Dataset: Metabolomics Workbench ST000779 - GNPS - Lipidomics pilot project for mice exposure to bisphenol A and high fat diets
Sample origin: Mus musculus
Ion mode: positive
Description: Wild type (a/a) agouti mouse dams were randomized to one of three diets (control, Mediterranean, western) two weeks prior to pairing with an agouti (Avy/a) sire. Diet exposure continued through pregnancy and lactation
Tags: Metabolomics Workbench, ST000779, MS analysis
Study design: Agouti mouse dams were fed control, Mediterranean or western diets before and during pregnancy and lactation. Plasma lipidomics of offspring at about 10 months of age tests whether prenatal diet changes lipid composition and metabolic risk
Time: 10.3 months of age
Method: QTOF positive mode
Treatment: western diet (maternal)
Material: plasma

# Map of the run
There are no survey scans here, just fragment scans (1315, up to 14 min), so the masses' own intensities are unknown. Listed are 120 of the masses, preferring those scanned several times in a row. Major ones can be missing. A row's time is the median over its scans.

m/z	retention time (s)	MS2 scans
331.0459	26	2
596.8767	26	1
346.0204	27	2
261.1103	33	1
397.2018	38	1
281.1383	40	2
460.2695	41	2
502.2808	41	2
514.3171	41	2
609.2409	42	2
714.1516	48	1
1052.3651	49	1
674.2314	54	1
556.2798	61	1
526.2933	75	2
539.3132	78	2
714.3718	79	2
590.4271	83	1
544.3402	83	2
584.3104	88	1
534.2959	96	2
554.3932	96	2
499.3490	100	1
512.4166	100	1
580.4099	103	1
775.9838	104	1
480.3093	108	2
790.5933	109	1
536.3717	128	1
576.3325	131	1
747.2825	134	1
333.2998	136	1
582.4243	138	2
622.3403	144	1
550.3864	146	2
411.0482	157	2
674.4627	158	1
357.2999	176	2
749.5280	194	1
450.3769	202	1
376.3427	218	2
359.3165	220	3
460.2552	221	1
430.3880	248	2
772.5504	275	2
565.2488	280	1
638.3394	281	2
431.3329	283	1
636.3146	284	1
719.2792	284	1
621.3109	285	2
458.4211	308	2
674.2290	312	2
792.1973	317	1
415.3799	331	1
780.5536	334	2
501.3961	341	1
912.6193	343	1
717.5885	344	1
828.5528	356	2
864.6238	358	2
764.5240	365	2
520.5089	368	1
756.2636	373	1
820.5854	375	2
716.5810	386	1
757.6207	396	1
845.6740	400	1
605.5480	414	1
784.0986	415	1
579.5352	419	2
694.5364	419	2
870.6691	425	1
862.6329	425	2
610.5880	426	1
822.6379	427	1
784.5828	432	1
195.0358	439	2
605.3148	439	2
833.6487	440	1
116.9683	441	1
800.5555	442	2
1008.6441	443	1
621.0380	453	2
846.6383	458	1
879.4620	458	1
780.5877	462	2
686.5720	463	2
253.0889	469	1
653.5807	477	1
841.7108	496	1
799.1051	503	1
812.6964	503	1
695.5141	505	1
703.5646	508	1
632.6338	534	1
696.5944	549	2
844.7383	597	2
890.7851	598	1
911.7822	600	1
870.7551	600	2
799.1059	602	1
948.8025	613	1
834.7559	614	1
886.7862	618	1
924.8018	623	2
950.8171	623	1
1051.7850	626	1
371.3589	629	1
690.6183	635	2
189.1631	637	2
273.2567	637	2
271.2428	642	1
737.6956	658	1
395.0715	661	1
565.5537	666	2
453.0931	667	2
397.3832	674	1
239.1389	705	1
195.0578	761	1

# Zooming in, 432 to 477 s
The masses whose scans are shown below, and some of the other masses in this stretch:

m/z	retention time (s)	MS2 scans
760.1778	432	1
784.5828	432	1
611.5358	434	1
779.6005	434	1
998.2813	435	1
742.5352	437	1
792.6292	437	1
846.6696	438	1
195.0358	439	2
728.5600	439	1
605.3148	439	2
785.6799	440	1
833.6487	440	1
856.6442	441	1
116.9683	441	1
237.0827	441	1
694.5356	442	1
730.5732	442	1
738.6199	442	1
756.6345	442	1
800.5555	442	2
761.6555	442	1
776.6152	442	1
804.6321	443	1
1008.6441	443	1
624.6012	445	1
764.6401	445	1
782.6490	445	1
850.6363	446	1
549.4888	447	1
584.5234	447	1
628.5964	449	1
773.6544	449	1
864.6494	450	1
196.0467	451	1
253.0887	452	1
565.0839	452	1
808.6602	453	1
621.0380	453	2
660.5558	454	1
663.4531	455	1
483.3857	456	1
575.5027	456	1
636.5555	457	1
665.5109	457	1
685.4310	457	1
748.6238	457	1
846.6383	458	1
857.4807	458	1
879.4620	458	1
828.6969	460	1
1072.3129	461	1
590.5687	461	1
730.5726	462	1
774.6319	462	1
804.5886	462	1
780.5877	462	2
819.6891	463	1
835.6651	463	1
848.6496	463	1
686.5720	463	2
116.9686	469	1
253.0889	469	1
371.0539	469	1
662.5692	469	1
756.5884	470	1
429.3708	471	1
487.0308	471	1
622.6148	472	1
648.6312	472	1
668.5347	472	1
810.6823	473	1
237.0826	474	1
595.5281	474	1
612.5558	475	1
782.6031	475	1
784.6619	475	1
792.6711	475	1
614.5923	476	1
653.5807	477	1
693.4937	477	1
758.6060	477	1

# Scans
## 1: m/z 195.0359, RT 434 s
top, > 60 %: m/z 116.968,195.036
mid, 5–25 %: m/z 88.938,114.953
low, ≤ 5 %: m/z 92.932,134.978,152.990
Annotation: Reads as inorganic or metal-containing ion. Estimated probability 0.80.

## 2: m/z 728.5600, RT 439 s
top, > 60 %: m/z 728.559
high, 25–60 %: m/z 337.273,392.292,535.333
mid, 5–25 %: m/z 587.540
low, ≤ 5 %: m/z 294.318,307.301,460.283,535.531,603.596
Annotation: C41H79NO7P+; most likely C41H78NO7P as [M+H]+. No structure assigned. Estimated probability 0.94.
Fragment ions:
  307.301 C21H39O+
  337.273 C21H37O3+
  392.292 C20H43NO4P+
  460.283 C23H43NO6P+
  587.540 C39H71O3+
  728.559 precursor

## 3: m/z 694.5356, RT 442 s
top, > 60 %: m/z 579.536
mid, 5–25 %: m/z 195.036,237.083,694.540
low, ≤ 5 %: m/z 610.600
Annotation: The ion is C37H77NO8P+.

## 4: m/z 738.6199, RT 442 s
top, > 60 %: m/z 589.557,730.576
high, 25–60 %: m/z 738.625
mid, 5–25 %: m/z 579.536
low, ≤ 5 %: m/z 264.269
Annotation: Best ion formula, uncertain: C44H84NO7+. This ion alone may not settle the call. Estimated probability 0.51.
Fragment ions:
  264.269 C18H34N+
  579.536 C37H71O4+
  589.557 C39H73O3+
  738.625 precursor

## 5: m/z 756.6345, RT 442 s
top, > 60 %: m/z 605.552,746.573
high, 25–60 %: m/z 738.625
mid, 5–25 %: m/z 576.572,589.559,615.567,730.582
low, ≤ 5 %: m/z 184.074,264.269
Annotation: C44H86NO8+; most likely C44H85NO8 as [M+H]+. No structure assigned. Estimated probability 0.93.
Fragment ions:
  264.269 C18H34N+
  576.572 C38H74NO2+
  605.552 C39H73O4+
  738.625 C44H84NO7+ (H2O lost)

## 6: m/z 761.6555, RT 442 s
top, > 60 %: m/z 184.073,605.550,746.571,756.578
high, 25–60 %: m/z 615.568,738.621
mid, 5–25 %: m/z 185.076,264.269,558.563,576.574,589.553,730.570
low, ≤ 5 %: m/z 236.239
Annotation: [M+H]+ of SM 38:0;O2, C43H89N2O6P (rule-based lipid annotation). Sum composition; the individual chains are not resolved.
Fragment ions:
  184.073 C5H15NO4P+
  264.269 C18H34N+
  576.574 C38H74NO2+

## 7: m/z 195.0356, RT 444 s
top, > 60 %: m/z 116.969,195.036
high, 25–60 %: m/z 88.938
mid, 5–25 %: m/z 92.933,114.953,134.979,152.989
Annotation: Reads as inorganic or metal-containing ion. Estimated probability 0.80.

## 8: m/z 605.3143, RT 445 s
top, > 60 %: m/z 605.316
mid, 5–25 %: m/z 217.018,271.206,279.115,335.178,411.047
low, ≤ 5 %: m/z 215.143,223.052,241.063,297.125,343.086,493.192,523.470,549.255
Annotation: [M+H]+ of C33H50O6P2. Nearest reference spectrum Bis (2,4-di-tert-butylphenyl) pentaerythritol diphosphite, CC(C)(C)c1ccc(OP2OCC3(CO2)COP(Oc2ccc(C(C)(C)C)cc2C(C)(C)C)OC3)c(C(C)(C)C)c1; the fit is partial, so an isomer is as likely.
Fragment ions:
  215.143 C15H19O+
  223.052 C11H12O3P+
  271.206 C19H27O+
  279.115 C15H20O3P+
  335.178 C19H28O3P+
  605.316 precursor

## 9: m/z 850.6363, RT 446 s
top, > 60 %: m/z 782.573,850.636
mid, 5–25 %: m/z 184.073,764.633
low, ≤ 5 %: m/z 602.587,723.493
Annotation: Best ion formula, uncertain: C47H89NNaO10+. This ion alone may not settle the call. Estimated probability 0.61.
Fragment ions:
  782.573 C42H81NNaO10+ (C5H8 lost)
  850.636 precursor

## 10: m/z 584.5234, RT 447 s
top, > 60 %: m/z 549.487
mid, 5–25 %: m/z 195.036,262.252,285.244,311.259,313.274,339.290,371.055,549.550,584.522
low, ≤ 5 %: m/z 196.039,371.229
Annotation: C35H70NO5+; most likely C35H66O5 as [M+NH4]+. No structure assigned. Estimated probability 0.96.
Fragment ions:
  262.252 C18H32N+
  285.244 C17H33O3+
  311.259 C19H35O3+
  313.274 C19H37O3+
  339.290 C21H39O3+
  549.487 C35H65O4+ (H2O + NH3 lost)
  584.522 precursor

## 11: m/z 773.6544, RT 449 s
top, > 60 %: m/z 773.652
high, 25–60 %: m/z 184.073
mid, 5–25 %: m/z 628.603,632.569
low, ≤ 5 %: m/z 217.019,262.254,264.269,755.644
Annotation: sphingomyelin; SM 39:1;O2; C44H89N2O6P; [M+H]+.
Fragment ions:
  184.073 C5H15NO4P+
  262.254 C18H32N+
  264.269 C18H34N+
  628.603 C42H78NO2+
  773.652 precursor

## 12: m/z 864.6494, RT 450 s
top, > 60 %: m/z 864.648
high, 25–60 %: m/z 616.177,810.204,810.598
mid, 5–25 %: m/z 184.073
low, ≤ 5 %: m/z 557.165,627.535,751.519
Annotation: Best ion formula, uncertain: C50H91NO8P+.

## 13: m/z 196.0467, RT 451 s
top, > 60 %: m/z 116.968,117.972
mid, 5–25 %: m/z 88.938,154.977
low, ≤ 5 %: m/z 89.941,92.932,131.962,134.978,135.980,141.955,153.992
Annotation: Reads as inorganic or metal-containing ion. Estimated probability 0.80.

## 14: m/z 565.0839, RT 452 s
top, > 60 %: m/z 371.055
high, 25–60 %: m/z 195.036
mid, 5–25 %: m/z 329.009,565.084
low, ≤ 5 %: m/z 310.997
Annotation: Tentative formulas, best first: C16H27N2O16P2+, score 0.48. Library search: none.

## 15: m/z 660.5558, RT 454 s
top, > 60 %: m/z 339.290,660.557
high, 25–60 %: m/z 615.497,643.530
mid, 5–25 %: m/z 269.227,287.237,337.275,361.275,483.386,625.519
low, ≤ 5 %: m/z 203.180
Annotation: diacylglycerol; DG 18:1_20:4; C41H70O5; [M+NH4]+. Chain lengths come from the fragments; sn-positions and double-bond positions are open.
Fragment ions:
  269.227 C20H29+
  287.237 C20H31O+
  337.275 C21H37O3+
  339.290 C21H39O3+
  361.275 C23H37O3+
  615.497 C39H67O5+ (C2H7N lost)
  625.519 C41H69O4+ (H2O + NH3 lost)
  643.530 C41H71O5+ (NH3 lost)
  660.557 precursor

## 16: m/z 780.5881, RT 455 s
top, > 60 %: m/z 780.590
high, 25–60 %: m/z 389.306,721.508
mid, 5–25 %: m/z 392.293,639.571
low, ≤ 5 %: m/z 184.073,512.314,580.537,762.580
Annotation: Tentatively the lipid PE O-40:5 (C45H82NO7P, [M+H]+). Estimated probability 0.50.
Fragment ions:
  184.073 C5H15NO4P+
  389.306 C25H41O3+
  392.293 C20H43NO4P+
  512.314 C27H47NO6P+
  639.571 C43H75O3+
  780.590 precursor

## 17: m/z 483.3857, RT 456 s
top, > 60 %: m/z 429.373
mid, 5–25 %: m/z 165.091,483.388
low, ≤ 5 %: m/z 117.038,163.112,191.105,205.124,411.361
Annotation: Tentative formulas, best first: C29H55O3S+, score 0.16. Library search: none.

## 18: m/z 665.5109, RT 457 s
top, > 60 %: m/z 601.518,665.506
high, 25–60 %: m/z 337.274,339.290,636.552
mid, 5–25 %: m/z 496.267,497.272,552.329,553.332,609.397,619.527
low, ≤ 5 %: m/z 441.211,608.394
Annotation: Elutes with scan 15, and the two masses fit one molecule, C41H70O5, as [M+NH4]+ there and [M+Na]+ here. From this scan alone: Tentative formulas, best first: C38H69N2O7+, score 0.16. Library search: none.

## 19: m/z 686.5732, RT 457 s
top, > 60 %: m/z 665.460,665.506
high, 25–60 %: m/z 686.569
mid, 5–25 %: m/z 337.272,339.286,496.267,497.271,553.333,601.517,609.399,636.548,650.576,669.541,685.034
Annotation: Best ion formula, uncertain: C43H76NO5+.

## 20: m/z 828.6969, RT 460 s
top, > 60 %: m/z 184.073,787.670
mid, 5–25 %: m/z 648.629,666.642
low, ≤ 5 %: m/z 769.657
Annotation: Best ion formula, uncertain: C47H95N3O6P+. Estimated probability 0.81.
Fragment ions:
  184.073 C5H15NO4P+
  648.629 C42H82NO3+
  787.670 C45H92N2O6P+ (C2H3N lost)

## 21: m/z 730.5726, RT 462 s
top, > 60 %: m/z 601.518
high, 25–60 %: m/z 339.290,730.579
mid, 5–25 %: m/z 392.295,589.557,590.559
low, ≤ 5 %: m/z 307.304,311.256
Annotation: Tentatively the lipid PE O-36:2 (C41H80NO7P, [M+H]+). Estimated probability 0.51.
Fragment ions:
  339.290 C21H39O3+
  392.295 C27H38NO+
  589.557 C39H73O3+
  601.518 C39H69O4+
  730.579 precursor

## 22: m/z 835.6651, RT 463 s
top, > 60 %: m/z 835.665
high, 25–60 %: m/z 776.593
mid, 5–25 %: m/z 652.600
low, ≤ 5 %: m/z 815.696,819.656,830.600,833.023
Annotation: Probably SM 42:2;O2, C47H93N2O6P, as [M+Na]+. Estimated probability 0.81.
Fragment ions:
  776.593 C44H84NNaO6P+ (C3H9N lost)
  835.665 precursor

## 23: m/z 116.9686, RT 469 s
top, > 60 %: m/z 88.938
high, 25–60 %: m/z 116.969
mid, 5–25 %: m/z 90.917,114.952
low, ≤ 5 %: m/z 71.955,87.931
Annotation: Reads as inorganic or metal-containing ion. Estimated probability 0.80.

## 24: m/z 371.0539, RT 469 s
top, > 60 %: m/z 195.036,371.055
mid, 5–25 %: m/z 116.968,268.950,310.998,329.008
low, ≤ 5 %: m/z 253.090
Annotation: Reads as metal adduct ion. Estimated probability 0.78.

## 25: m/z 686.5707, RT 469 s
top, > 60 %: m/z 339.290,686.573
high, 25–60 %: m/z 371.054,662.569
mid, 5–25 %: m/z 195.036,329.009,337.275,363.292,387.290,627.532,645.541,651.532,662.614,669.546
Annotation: Best ion formula, uncertain: C43H76NO5+.
Fragment ions:
  337.275 C21H37O3+
  339.290 C21H39O3+
  363.292 C26H37N+•
  387.290 C25H39O3+
  669.546 C43H73O5+ (NH3 lost)
  686.573 precursor

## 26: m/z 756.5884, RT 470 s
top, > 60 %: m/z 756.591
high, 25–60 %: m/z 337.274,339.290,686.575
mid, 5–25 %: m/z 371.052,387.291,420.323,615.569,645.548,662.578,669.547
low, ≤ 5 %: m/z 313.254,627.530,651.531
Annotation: C43H83NO7P+; most likely C43H82NO7P as [M+H]+. No structure assigned. Estimated probability 0.95.
Fragment ions:
  313.254 C22H33O+
  337.274 C21H37O3+
  339.290 C21H39O3+
  387.291 C25H39O3+
  420.323 C22H47NO4P+
  615.569 C41H75O3+
  651.531 C36H76O7P+
  662.578 C42H79O3P+•
  756.591 precursor

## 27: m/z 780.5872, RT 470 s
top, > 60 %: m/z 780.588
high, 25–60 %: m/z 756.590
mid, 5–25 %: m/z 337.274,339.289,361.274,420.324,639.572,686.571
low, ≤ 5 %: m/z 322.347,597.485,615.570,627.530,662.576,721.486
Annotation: The ion is C45H83NO7P+. Estimated probability 0.99.
Fragment ions:
  322.347 C22H44N+
  337.274 C21H37O3+
  339.289 C21H39O3+
  361.274 C23H37O3+
  420.324 C22H47NO4P+
  597.485 C32H70O7P+
  615.570 C41H75O3+
  639.572 C43H75O3+
  780.588 precursor

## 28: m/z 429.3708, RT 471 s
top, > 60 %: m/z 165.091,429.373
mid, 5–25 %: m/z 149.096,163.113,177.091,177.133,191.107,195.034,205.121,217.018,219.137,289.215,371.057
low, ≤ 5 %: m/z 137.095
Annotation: C29H49O2+; most likely C29H48O2 as [M+H]+. No structure assigned. Estimated probability 0.79.
Fragment ions:
  149.096 C10H13O+
  163.113 C11H15O+
  165.091 C10H13O2+
  177.091 C11H13O2+
  191.107 C12H15O2+
  429.373 precursor
Ranked candidates for C29H48O2 [M+H]+:
  0.25 Cc1c(C)c2c(c(C)c1O)CCC(C)(C=CCC(C)CCCC(C)CCCC(C)C)O2
  0.03 C=C(C)C(CCC(C)CCCC(C)C)CCC1(C)CCc2c(C)c(O)c(C)c(C)c2O1
  0.72 none of these

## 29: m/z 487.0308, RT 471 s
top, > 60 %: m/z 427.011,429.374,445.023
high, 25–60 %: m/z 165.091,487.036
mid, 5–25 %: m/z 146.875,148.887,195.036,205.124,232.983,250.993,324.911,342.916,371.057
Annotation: Precursor loses C2H4O2 to 427.011. Formula: undetermined. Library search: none.

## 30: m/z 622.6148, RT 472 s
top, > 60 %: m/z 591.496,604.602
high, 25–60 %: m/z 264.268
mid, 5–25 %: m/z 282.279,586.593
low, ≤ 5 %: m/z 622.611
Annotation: Fragments are those of a ceramide. Mass fits Cer 18:1;O2/22:0, C40H79NO3, as [M+H]+.
Fragment ions:
  264.268 C18H34N+
  282.279 C18H36NO+
  586.593 C40H76NO+ (2 H2O lost)
  604.602 C40H78NO2+ (H2O lost)
  622.611 precursor

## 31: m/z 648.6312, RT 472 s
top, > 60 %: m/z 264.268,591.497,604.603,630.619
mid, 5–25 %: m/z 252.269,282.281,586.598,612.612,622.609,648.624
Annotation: Level 3: Cer 18:1;O2/24:1 | C42H81NO3 | [M+H]+. Double-bond positions are not determined.
Fragment ions:
  252.269 C17H34N+
  264.268 C18H34N+
  282.281 C18H36NO+
  604.603 C40H78NO2+ (C2H4O lost)
  630.619 C42H80NO2+ (H2O lost)
  648.624 precursor

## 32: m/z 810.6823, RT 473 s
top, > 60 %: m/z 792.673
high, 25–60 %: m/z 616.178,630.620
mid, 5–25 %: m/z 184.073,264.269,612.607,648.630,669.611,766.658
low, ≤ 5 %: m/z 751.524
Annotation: Tentatively the lipid HexCer 42:2;O2 (C48H91NO8, [M+H]+). Estimated probability 0.54.
Fragment ions:
  264.269 C18H34N+
  612.607 C42H78NO+
  630.620 C42H80NO2+
  648.630 C42H82NO3+
  766.658 C46H88NO7+ (C2H4O lost)
  792.673 C48H90NO7+ (H2O lost)

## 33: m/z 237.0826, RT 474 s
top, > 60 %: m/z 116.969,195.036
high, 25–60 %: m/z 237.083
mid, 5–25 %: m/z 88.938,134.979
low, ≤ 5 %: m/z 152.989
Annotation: Reads as inorganic or metal-containing ion. Estimated probability 0.93.

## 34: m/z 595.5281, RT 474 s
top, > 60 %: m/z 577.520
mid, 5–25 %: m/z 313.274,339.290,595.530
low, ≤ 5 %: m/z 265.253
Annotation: Best ion formula, uncertain: C37H71O5+.
Fragment ions:
  313.274 C19H37O3+
  339.290 C21H39O3+
  577.520 C37H69O4+ (H2O lost)
  595.530 precursor

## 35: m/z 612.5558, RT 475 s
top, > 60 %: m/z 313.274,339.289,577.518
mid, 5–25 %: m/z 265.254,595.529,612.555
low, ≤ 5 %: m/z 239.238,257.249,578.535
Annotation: [M+NH4]+ of DG 16:0_18:1, C37H70O5 (rule-based lipid annotation). Double-bond positions are not determined.
Fragment ions:
  239.238 C16H31O+
  265.254 C18H33O+
  313.274 C19H37O3+
  339.289 C21H39O3+
  577.518 C37H69O4+ (H2O + NH3 lost)
  595.529 C37H71O5+ (NH3 lost)
  612.555 precursor

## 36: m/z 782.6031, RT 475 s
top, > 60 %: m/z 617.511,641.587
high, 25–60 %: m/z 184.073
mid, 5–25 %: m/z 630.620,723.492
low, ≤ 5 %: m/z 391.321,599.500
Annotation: The ion is C45H85NO7P+. Estimated probability 0.94.
Fragment ions:
  184.073 C5H15NO4P+
  630.620 C42H80NO2+
  641.587 C43H77O3+

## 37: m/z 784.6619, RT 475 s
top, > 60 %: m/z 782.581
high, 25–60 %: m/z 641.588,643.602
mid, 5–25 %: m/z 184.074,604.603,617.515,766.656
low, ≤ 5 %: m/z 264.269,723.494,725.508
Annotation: The ion is C46H90NO8+. Estimated probability 0.91.
Fragment ions:
  264.269 C18H34N+
  604.603 C40H78NO2+
  641.588 C43H77O3+
  643.602 C43H79O3+
  766.656 C46H88NO7+ (H2O lost)

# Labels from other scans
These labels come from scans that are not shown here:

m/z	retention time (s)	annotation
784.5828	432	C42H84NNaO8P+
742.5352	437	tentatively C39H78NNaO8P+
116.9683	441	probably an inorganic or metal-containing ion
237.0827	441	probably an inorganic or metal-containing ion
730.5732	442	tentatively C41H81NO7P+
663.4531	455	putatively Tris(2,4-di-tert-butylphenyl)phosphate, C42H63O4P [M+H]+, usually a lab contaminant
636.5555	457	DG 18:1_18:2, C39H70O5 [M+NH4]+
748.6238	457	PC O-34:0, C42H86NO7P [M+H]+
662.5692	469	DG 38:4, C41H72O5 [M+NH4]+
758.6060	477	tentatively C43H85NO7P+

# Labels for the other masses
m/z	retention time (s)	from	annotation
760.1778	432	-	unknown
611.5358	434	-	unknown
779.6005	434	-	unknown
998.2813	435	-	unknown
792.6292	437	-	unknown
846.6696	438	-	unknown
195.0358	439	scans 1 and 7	probably an inorganic or metal-containing ion
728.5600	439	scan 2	probably C41H78NO7P [M+H]+
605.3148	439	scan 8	tentatively Bis (2,4-di-tert-butylphenyl) pentaerythritol diphosphite or an isomer, C33H50O6P2 [M+H]+, usually a lab contaminant
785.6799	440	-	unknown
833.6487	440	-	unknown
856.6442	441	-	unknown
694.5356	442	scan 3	probably C37H77NO8P+
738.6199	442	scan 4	tentatively C44H84NO7+
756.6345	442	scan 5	probably C44H85NO8 [M+H]+
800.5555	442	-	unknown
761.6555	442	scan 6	SM 38:0;O2, C43H89N2O6P [M+H]+
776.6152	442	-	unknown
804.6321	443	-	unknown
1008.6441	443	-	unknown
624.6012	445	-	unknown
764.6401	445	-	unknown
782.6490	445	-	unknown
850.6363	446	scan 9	tentatively C47H89NNaO10+
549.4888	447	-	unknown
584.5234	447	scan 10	probably C35H66O5 [M+NH4]+
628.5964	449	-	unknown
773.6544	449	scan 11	SM 39:1;O2, C44H89N2O6P [M+H]+
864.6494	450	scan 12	tentatively C50H91NO8P+
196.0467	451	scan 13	probably an inorganic or metal-containing ion
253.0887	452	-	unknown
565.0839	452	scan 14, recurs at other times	unknown (perhaps background, or a peak's tail)
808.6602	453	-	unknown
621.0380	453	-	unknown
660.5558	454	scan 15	DG 18:1_20:4, C41H70O5 [M+NH4]+
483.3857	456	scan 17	unknown
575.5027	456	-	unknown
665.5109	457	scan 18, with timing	probably [M+Na]+ of the molecule that gives 660.5558 (DG 18:1_20:4)
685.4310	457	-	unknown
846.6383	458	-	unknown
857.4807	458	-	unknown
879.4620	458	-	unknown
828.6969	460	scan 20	tentatively C47H95N3O6P+
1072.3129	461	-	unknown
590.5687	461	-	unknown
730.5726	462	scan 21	tentatively PE O-36:2, C41H80NO7P [M+H]+
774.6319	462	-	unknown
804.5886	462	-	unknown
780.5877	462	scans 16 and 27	tentatively PE O-40:5, C45H82NO7P [M+H]+
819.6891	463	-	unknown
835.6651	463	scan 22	likely SM 42:2;O2, C47H93N2O6P [M+Na]+
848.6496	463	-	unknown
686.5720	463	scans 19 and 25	tentatively C43H76NO5+
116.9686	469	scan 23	probably an inorganic or metal-containing ion
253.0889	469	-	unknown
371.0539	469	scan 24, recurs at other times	probably a metal adduct ion (perhaps background, or a peak's tail)
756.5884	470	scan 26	probably C43H82NO7P [M+H]+
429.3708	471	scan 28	probably C29H48O2 [M+H]+
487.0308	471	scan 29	unknown
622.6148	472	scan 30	Cer 18:1;O2/22:0, C40H79NO3 [M+H]+
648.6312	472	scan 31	Cer 18:1;O2/24:1, C42H81NO3 [M+H]+
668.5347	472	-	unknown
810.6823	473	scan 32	tentatively HexCer 42:2;O2, C48H91NO8 [M+H]+
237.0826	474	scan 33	probably an inorganic or metal-containing ion
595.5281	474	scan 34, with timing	probably [M+H]+ of the molecule that gives 612.5558 (DG 16:0_18:1)
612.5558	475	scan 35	DG 16:0_18:1, C37H70O5 [M+NH4]+
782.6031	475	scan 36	C45H85NO7P+
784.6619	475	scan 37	C46H90NO8+
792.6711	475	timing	probably [M+H-H2O]+ of the molecule that gives 810.6823 (tentatively HexCer 42:2;O2)
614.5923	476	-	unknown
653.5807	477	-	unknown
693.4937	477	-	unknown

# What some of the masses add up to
- At 454 s, 2 masses probably come from one molecule, DG 18:1_20:4 (C41H70O5): 660.5558 [M+NH4]+ and 665.5109 [M+Na]+.
- At 473 s, 2 masses probably come from one molecule, tentatively HexCer 42:2;O2 (C48H91NO8): 810.6823 [M+H]+ and 792.6711 [M+H-H2O]+.
- At 475 s, 2 masses probably come from one molecule, DG 16:0_18:1 (C37H70O5): 612.5558 [M+NH4]+ and 595.5281 [M+H]+.